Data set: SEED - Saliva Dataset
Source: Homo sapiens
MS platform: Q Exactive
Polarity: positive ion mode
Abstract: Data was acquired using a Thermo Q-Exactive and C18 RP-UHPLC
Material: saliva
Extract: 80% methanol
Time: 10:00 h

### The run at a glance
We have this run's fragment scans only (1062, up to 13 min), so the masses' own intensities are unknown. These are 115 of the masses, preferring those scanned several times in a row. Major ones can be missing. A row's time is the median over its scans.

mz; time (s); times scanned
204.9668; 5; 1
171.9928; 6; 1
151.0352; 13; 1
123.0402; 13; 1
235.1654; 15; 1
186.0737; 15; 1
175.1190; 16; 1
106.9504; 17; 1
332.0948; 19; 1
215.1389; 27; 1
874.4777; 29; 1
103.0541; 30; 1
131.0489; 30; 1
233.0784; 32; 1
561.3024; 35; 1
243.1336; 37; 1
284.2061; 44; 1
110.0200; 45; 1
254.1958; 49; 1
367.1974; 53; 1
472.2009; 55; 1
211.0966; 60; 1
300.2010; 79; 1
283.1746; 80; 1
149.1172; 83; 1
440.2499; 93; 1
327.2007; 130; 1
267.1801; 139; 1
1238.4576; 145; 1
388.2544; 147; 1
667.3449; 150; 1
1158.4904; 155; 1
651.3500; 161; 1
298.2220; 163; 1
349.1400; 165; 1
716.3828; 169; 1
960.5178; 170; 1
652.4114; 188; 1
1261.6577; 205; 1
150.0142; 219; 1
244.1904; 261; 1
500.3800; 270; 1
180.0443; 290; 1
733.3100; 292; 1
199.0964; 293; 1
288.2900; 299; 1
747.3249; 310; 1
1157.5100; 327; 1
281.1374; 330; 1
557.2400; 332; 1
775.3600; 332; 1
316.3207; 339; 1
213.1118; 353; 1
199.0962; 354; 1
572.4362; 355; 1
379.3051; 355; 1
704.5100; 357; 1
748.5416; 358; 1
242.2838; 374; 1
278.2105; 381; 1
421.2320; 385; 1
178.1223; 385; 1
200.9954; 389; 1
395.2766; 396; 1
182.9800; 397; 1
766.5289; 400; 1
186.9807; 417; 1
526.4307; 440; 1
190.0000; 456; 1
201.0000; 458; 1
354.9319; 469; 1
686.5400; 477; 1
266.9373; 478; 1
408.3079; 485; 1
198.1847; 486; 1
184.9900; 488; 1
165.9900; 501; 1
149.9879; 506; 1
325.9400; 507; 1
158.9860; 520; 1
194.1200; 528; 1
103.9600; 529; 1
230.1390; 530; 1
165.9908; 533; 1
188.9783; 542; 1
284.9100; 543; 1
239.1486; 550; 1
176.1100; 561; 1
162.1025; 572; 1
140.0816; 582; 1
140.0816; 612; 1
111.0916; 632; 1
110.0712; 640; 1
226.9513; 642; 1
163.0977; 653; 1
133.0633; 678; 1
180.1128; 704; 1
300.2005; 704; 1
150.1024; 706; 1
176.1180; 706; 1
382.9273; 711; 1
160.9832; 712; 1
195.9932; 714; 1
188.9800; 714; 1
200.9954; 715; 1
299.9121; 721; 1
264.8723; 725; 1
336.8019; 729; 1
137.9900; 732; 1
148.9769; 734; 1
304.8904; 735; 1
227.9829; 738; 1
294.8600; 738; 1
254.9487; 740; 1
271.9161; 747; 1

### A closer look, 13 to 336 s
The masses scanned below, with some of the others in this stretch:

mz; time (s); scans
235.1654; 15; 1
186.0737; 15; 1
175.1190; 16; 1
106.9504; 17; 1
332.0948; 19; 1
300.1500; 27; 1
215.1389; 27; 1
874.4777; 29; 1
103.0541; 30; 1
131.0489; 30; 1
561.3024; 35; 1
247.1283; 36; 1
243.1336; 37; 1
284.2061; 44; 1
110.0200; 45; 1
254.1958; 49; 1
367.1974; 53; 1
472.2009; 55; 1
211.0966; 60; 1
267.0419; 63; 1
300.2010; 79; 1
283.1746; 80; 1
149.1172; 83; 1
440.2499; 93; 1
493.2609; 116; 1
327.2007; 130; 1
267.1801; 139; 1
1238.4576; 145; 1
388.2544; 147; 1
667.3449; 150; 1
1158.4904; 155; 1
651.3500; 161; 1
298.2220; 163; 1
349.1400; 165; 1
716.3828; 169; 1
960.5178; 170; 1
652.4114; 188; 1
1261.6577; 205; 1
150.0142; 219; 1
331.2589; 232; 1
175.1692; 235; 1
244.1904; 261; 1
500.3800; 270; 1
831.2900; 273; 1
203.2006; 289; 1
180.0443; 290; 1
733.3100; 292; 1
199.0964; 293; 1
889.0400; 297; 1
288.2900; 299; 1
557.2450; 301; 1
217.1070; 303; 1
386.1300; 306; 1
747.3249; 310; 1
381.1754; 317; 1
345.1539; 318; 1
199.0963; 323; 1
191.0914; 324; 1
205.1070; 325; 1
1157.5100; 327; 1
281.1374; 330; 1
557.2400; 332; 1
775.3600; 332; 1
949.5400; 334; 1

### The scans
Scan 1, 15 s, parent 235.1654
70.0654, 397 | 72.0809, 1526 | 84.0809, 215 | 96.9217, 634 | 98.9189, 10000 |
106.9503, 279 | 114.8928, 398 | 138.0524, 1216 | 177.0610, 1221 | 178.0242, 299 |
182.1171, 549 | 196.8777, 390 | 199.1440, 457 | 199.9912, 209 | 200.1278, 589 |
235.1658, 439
Ion formula probably C10H23N2O4+. Much of the strong signal is not assigned to this ion.

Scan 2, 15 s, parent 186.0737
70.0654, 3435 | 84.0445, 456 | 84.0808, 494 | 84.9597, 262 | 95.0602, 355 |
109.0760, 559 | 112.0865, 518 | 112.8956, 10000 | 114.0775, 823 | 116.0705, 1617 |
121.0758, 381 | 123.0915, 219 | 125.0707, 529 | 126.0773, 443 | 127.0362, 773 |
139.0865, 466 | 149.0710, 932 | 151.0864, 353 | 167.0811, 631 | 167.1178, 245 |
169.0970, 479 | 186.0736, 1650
Fragments with one fitting formula: 116.0705 C5H10NO2+, 112.0865 C5H10N3+, 109.0760 C6H9N2+, 70.0654 C4H8N+. Possible markers: 70.0654 (proline immonium). No formula scored well. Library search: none.

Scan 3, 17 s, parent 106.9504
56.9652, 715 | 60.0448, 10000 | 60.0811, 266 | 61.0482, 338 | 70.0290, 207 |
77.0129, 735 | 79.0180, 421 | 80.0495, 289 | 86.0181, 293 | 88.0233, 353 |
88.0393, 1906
No formula scored well. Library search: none.

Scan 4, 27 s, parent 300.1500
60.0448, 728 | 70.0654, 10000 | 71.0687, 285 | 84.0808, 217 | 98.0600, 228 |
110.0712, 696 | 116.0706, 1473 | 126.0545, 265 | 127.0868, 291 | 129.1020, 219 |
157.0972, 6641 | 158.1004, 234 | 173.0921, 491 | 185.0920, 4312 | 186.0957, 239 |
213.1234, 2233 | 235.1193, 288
Fragments with one fitting formula: 70.0654 C4H8N+, 60.0448 C2H6NO+. Possible markers: 70.0654 (proline immonium). No formula scored well. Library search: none.

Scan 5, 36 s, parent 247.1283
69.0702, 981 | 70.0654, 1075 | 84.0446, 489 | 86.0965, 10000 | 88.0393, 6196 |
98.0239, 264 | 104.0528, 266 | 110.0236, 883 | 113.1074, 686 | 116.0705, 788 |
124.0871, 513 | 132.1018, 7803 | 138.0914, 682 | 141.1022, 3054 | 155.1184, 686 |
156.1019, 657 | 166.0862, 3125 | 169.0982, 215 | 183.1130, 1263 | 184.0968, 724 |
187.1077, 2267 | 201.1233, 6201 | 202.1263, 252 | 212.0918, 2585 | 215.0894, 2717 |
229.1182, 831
Likely formula C10H18N2O5 ([M+H]+, ion C10H19N2O5+). Likely class: Carboxylic acids and derivatives.
Peaks:
m/z 229.1182 C10H17N2O4+
m/z 212.0918 C10H14NO4+
m/z 201.1233 C9H17N2O3+
m/z 187.1077 C8H15N2O3+
m/z 184.0968 C9H14NO3+
m/z 183.1130 C9H15N2O2+
m/z 166.0862 C9H12NO2+
m/z 156.1019 C8H14NO2+
m/z 155.1184 C8H15N2O+
m/z 141.1022 C7H13N2O+
m/z 138.0914 C8H12NO+
m/z 132.1018 C6H14NO2+
m/z 116.0705 C5H10NO2+
m/z 113.1074 C6H13N2+
m/z 110.0236 C5H4NO2+
m/z 88.0393 C3H6NO2+
m/z 86.0965 C5H12N+
m/z 84.0446 C4H6NO+
m/z 70.0654 C4H8N+
m/z 69.0702 C5H9+

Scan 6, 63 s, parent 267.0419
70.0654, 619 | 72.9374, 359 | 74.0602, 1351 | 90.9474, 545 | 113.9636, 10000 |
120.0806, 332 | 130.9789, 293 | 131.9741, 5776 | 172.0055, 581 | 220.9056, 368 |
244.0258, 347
Probably not a sample metabolite as such: iron adduct ion, FeC10H15N2O3+.

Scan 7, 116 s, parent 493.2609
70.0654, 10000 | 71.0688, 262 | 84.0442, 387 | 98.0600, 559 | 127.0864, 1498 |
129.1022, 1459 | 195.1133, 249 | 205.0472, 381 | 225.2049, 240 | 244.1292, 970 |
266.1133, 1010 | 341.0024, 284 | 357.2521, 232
Fragments with one fitting formula: 70.0654 C4H8N+. Possible markers: 70.0654 (proline immonium). No formula scored well. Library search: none.

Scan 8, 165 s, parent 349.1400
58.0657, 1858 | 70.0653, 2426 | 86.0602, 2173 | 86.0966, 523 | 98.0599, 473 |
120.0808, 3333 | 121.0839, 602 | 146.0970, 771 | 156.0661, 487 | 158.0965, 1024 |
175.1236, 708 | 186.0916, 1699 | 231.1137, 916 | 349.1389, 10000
Fragments with one fitting formula: 158.0965 C11H12N+, 156.0661 C7H10NO3+, 146.0970 C10H12N+, 120.0808 C8H10N+, 86.0966 C5H12N+, 86.0602 C4H8NO+, 70.0653 C4H8N+, 58.0657 C3H8N+. Possible markers: 120.0808 (phenylalanine immonium), 86.0966 (leucine or isoleucine immonium), 70.0653 (proline immonium). Formula candidates: C17H21N2O6+ 0.30. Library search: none.

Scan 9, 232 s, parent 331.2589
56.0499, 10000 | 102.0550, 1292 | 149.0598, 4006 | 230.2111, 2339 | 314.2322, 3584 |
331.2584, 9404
Likely formula C17H34N2O4 ([M+H]+, ion C17H35N2O4+). Likely class: Carboxylic acids and derivatives.
Peaks:
m/z 331.2584 precursor
m/z 314.2322 C17H32NO4+
m/z 230.2111 C13H28NO2+
m/z 149.0598 C9H9O2+
m/z 102.0550 C4H8NO2+
m/z 56.0499 C3H6N+

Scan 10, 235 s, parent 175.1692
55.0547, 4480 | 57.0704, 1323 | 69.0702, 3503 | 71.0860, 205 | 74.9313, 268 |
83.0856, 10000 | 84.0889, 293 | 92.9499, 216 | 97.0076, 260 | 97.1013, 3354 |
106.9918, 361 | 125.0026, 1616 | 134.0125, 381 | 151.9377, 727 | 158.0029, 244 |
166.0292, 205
Likely formula C10H22O2 ([M+H]+, ion C10H23O2+). Likely class: Fatty Acyls.
Peaks:
m/z 97.1013 C7H13+
m/z 83.0856 C6H11+
m/z 69.0702 C5H9+
m/z 57.0704 C4H9+
m/z 55.0547 C4H7+
Candidates for C10H22O2 [M+H]+, with the chance of each:
1,10-Decanediol, OCCCCCCCCCCO, p=0.07
3,7-dimethyloctane-1,7-diol, CC(CCO)CCCC(C)(C)O, p=0.04
none of these, p=0.89

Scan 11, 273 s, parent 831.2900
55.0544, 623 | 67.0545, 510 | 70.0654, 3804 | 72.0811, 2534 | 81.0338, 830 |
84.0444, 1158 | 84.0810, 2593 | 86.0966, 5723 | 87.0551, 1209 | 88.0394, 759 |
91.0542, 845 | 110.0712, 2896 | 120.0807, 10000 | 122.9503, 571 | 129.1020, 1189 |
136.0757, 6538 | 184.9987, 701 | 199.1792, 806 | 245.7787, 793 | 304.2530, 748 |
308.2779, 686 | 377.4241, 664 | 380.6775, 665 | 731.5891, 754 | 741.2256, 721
Fragments with one fitting formula: 120.0807 C8H10N+, 91.0542 C7H7+, 88.0394 C3H6NO2+, 87.0551 C3H7N2O+, 86.0966 C5H12N+, 84.0810 C5H10N+, 84.0444 C4H6NO+, 81.0338 C5H5O+, 72.0811 C4H10N+, 70.0654 C4H8N+, 67.0545 C5H7+, 55.0544 C4H7+. Possible markers: 120.0807 (phenylalanine immonium), 86.0966 (leucine or isoleucine immonium), 84.0810 (lysine or pipecolate immonium). No formula scored well. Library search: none.

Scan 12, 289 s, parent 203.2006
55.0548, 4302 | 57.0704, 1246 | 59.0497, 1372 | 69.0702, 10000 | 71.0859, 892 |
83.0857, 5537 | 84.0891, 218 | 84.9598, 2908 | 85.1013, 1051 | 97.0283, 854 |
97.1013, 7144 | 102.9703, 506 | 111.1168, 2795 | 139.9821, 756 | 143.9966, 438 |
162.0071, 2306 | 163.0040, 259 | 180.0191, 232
Likely formula C12H26O2 ([M+H]+, ion C12H27O2+).
Peaks:
m/z 111.1168 C8H15+
m/z 97.1013 C7H13+
m/z 85.1013 C6H13+
m/z 83.0857 C6H11+
m/z 71.0859 C5H11+
m/z 69.0702 C5H9+
m/z 59.0497 C3H7O+
m/z 57.0704 C4H9+
m/z 55.0548 C4H7+

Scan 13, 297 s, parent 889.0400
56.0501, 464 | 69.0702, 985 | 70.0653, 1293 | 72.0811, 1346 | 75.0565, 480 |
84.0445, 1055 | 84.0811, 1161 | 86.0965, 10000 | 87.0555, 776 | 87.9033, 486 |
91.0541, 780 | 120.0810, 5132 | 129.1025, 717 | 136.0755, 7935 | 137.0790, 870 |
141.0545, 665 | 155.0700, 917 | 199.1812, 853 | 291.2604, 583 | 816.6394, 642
Fragments with one fitting formula: 129.1025 C6H13N2O+, 120.0810 C8H10N+, 91.0541 C7H7+, 87.0555 C3H7N2O+, 86.0965 C5H12N+, 84.0811 C5H10N+, 84.0445 C4H6NO+, 72.0811 C4H10N+, 70.0653 C4H8N+, 69.0702 C5H9+. Possible markers: 120.0810 (phenylalanine immonium), 86.0965 (leucine or isoleucine immonium). No formula scored well. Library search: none.

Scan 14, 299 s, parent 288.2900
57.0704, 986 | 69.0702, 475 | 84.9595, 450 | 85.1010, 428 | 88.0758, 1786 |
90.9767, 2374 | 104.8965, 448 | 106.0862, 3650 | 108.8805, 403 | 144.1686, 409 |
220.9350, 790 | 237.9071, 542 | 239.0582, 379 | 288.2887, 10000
Ion formula C17H38NO2+; adduct and structure open.
Peaks:
m/z 288.2887 precursor
m/z 85.1010 C6H13+
m/z 69.0702 C5H9+
m/z 57.0704 C4H9+

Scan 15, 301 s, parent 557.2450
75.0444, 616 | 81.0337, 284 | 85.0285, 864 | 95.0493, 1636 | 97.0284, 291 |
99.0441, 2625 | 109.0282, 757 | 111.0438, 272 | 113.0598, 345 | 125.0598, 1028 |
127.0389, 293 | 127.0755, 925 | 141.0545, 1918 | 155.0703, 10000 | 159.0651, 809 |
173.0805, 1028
Ion formula C23H41O15+; adduct and structure open.
Peaks:
m/z 173.0805 C8H13O4+
m/z 159.0651 C7H11O4+
m/z 155.0703 C8H11O3+
m/z 141.0545 C7H9O3+
m/z 127.0755 C7H11O2+
m/z 125.0598 C7H9O2+
m/z 109.0282 C6H5O2+
m/z 99.0441 C5H7O2+
m/z 95.0493 C6H7O+
m/z 85.0285 C4H5O2+
m/z 75.0444 C3H7O2+

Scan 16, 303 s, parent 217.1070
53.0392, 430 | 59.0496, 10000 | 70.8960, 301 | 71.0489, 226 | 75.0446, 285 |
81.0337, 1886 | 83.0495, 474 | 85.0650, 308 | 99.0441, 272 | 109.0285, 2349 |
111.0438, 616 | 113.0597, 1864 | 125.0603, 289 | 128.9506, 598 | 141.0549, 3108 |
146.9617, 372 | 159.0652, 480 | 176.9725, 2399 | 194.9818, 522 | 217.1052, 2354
Ion formula C10H17O5+; adduct and structure open.
Peaks:
m/z 217.1052 precursor
m/z 159.0652 C7H11O4+
m/z 141.0549 C7H9O3+
m/z 113.0597 C6H9O2+
m/z 111.0438 C6H7O2+
m/z 109.0285 C6H5O2+
m/z 83.0495 C5H7O+
m/z 81.0337 C5H5O+
m/z 59.0496 C3H7O+
m/z 53.0392 C4H5+

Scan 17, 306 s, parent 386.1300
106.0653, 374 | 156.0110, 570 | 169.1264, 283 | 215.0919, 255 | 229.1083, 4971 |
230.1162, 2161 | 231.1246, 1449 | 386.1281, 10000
Likely formula C18H19N5O3S ([M+H]+, ion C18H20N5O3S+). Likely class: Benzene and substituted derivatives.
Peaks:
m/z 386.1281 precursor
m/z 231.1246 C12H15N4O+
m/z 229.1083 C12H13N4O+
m/z 215.0919 C11H11N4O+
m/z 156.0110 C6H6NO2S+
m/z 106.0653 C7H8N+
Candidates for C18H19N5O3S [M+H]+, with the chance of each:
Nc1ccc(S(=O)(=O)Nc2nc3ccccc3nc2N2CCOCC2)cc1, p=0.11
none of these, p=0.89

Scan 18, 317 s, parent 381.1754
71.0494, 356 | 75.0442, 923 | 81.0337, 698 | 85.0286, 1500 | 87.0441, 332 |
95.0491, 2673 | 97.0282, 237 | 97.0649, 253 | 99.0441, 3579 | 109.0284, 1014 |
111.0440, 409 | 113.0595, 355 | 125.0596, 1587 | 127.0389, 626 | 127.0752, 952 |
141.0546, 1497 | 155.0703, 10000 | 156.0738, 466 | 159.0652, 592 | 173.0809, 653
Ion formula C16H29O10+; adduct and structure open.
Peaks:
m/z 173.0809 C8H13O4+
m/z 159.0652 C7H11O4+
m/z 155.0703 C8H11O3+
m/z 141.0546 C7H9O3+
m/z 127.0752 C7H11O2+
m/z 127.0389 C6H7O3+
m/z 125.0596 C7H9O2+
m/z 111.0440 C6H7O2+
m/z 109.0284 C6H5O2+
m/z 99.0441 C5H7O2+
m/z 95.0491 C6H7O+
m/z 85.0286 C4H5O2+
m/z 81.0337 C5H5O+
m/z 75.0442 C3H7O2+

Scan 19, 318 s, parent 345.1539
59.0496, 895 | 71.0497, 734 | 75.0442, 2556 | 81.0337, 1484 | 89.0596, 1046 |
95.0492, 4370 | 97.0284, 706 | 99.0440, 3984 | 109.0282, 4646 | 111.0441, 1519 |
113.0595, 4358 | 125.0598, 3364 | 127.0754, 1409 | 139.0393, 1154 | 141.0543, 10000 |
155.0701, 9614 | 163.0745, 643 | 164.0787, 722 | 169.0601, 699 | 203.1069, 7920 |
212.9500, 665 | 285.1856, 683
Ion formula C16H25O8+; adduct and structure open.
Peaks:
m/z 203.1069 C13H15O2+
m/z 163.0745 C10H11O2+
m/z 155.0701 C8H11O3+
m/z 141.0543 C7H9O3+
m/z 139.0393 C7H7O3+
m/z 127.0754 C7H11O2+
m/z 125.0598 C7H9O2+
m/z 113.0595 C6H9O2+
m/z 111.0441 C6H7O2+
m/z 109.0282 C6H5O2+
m/z 99.0440 C5H7O2+
m/z 97.0284 C5H5O2+
m/z 95.0492 C6H7O+
m/z 89.0596 C4H9O2+
m/z 81.0337 C5H5O+
m/z 75.0442 C3H7O2+
m/z 71.0497 C4H7O+
m/z 59.0496 C3H7O+

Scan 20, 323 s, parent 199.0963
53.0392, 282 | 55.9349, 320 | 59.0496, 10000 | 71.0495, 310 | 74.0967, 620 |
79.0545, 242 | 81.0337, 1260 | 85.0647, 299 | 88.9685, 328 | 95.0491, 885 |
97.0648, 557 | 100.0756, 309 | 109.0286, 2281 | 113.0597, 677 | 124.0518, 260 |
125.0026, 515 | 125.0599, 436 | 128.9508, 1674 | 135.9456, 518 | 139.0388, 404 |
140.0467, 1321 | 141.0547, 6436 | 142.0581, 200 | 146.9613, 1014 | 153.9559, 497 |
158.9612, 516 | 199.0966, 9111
Ion formula C10H15O4+; adduct and structure open.
Peaks:
m/z 199.0966 precursor
m/z 141.0547 C7H9O3+
m/z 140.0467 C7H8O3+•
m/z 139.0388 C7H7O3+
m/z 125.0599 C7H9O2+
m/z 113.0597 C6H9O2+
m/z 109.0286 C6H5O2+
m/z 97.0648 C6H9O+
m/z 95.0491 C6H7O+
m/z 81.0337 C5H5O+
m/z 59.0496 C3H7O+

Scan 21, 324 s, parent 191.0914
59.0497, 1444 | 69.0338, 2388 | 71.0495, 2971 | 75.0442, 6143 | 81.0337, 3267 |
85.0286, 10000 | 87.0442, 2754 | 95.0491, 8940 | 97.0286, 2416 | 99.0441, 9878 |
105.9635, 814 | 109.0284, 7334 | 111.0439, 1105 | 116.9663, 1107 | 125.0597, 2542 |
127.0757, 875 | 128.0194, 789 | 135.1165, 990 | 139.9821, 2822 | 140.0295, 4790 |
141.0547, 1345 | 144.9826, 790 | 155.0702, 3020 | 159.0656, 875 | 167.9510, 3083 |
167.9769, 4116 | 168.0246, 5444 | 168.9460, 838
Ion formula C8H15O5+; adduct and structure open.
Peaks:
m/z 159.0656 C7H11O4+
m/z 155.0702 C8H11O3+
m/z 141.0547 C7H9O3+
m/z 127.0757 C7H11O2+
m/z 125.0597 C7H9O2+
m/z 111.0439 C6H7O2+
m/z 109.0284 C6H5O2+
m/z 99.0441 C5H7O2+
m/z 97.0286 C5H5O2+
m/z 95.0491 C6H7O+
m/z 87.0442 C4H7O2+
m/z 85.0286 C4H5O2+
m/z 81.0337 C5H5O+
m/z 75.0442 C3H7O2+
m/z 71.0495 C4H7O+
m/z 69.0338 C4H5O+
m/z 59.0497 C3H7O+
Candidates, with the chance of each:
COCC1OC(O)C(OC)C(O)C1O as [M+H-H2O]+, p=0.06
2,4-dimethoxy-6,8-dioxabicyclo[3.2.1]octan-3-ol, COC1C2COC(O2)C(OC)C1O as [M+H]+, p=0.03
3,6-di-O-methyl-glucose, COCC1OC(O)C(O)C(OC)C1O as [M+H-H2O]+, p=0.03
none of these, p=0.88

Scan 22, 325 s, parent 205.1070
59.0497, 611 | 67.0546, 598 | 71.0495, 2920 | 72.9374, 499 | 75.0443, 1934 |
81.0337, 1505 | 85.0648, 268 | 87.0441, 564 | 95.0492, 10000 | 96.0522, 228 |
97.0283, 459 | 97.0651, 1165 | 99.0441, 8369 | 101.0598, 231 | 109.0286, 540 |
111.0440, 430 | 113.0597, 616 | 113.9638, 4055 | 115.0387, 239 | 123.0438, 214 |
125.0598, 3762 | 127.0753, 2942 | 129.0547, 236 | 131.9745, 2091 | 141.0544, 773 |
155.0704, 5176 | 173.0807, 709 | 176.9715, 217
Ion formula C9H17O5+; adduct and structure open.
Peaks:
m/z 173.0807 C8H13O4+
m/z 155.0704 C8H11O3+
m/z 141.0544 C7H9O3+
m/z 127.0753 C7H11O2+
m/z 125.0598 C7H9O2+
m/z 113.0597 C6H9O2+
m/z 111.0440 C6H7O2+
m/z 109.0286 C6H5O2+
m/z 99.0441 C5H7O2+
m/z 97.0651 C6H9O+
m/z 97.0283 C5H5O2+
m/z 95.0492 C6H7O+
m/z 87.0441 C4H7O2+
m/z 81.0337 C5H5O+
m/z 75.0443 C3H7O2+
m/z 71.0495 C4H7O+
m/z 67.0546 C5H7+
m/z 59.0497 C3H7O+

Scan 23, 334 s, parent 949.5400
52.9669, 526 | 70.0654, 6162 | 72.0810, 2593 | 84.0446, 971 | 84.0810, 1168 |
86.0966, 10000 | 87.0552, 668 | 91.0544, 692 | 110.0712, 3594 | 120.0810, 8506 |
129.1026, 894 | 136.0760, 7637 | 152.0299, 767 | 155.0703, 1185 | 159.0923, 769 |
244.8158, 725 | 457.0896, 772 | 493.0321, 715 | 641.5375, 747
Fragments with one fitting formula: 136.0760 C8H10NO+, 129.1026 C6H13N2O+, 120.0810 C8H10N+, 91.0544 C7H7+, 87.0552 C3H7N2O+, 86.0966 C5H12N+, 84.0810 C5H10N+, 84.0446 C4H6NO+, 72.0810 C4H10N+, 70.0654 C4H8N+. Possible markers: 136.0760 (tyrosine immonium), 120.0810 (phenylalanine immonium), 86.0966 (leucine or isoleucine immonium). No formula scored well. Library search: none.

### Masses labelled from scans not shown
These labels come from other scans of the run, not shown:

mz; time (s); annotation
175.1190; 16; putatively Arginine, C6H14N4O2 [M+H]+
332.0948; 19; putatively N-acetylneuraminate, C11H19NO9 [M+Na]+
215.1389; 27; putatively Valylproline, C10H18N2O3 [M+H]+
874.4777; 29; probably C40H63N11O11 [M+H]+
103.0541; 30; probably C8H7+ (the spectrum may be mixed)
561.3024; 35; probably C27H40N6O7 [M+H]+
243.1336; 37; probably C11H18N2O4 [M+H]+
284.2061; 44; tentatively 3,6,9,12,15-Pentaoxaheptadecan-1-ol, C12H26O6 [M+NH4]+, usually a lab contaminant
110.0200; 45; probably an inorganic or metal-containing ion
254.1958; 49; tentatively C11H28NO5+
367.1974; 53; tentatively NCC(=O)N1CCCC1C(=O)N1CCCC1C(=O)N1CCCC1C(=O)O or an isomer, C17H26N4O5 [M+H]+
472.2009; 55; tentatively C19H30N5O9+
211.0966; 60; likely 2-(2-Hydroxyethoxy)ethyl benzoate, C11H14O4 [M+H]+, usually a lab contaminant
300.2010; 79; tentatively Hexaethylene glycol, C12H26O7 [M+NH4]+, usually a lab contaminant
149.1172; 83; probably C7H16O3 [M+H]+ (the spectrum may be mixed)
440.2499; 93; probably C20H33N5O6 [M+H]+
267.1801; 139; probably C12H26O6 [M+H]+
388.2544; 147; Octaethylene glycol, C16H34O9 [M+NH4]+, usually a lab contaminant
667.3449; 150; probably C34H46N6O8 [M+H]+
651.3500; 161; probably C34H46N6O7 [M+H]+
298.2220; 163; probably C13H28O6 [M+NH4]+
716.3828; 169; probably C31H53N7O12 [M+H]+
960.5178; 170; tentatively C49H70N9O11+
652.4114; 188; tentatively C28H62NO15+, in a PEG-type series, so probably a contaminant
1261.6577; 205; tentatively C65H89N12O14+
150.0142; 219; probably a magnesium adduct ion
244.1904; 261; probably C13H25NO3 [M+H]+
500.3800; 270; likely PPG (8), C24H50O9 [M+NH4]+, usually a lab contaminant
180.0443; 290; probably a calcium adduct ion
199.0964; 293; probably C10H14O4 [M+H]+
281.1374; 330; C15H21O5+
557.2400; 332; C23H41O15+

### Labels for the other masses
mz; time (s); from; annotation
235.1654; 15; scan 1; tentatively C10H23N2O4+ (the spectrum may be mixed)
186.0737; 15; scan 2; no label
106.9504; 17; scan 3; no label
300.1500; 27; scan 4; no label
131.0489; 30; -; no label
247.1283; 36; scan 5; probably C10H18N2O5 [M+H]+
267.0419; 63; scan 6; probably an iron adduct ion
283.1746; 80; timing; probably [M+H]+ of the molecule that gives 300.2010 (tentatively Hexaethylene glycol), usually a lab contaminant
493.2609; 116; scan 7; no label
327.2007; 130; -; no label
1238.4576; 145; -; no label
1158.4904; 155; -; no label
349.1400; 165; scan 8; no label
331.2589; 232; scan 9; probably C17H34N2O4 [M+H]+
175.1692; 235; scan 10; probably C10H22O2 [M+H]+
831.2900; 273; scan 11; no label
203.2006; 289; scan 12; probably C12H26O2 [M+H]+
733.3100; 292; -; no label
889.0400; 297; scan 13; no label
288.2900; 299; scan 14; C17H38NO2+
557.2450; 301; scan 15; C23H41O15+
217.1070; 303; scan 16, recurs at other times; C10H17O5+ (perhaps background, or a peak's tail)
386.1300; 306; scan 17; probably C18H19N5O3S [M+H]+
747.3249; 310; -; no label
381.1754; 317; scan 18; C16H29O10+
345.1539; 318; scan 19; C16H25O8+
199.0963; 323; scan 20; C10H15O4+
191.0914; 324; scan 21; C8H15O5+
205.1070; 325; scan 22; C9H17O5+
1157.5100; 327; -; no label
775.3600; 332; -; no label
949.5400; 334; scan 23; no label

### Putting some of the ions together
- At 79 s, 2 masses probably come from one molecule, tentatively Hexaethylene glycol (C12H26O7), usually a lab contaminant: 300.2010 [M+NH4]+ and 283.1746 [M+H]+.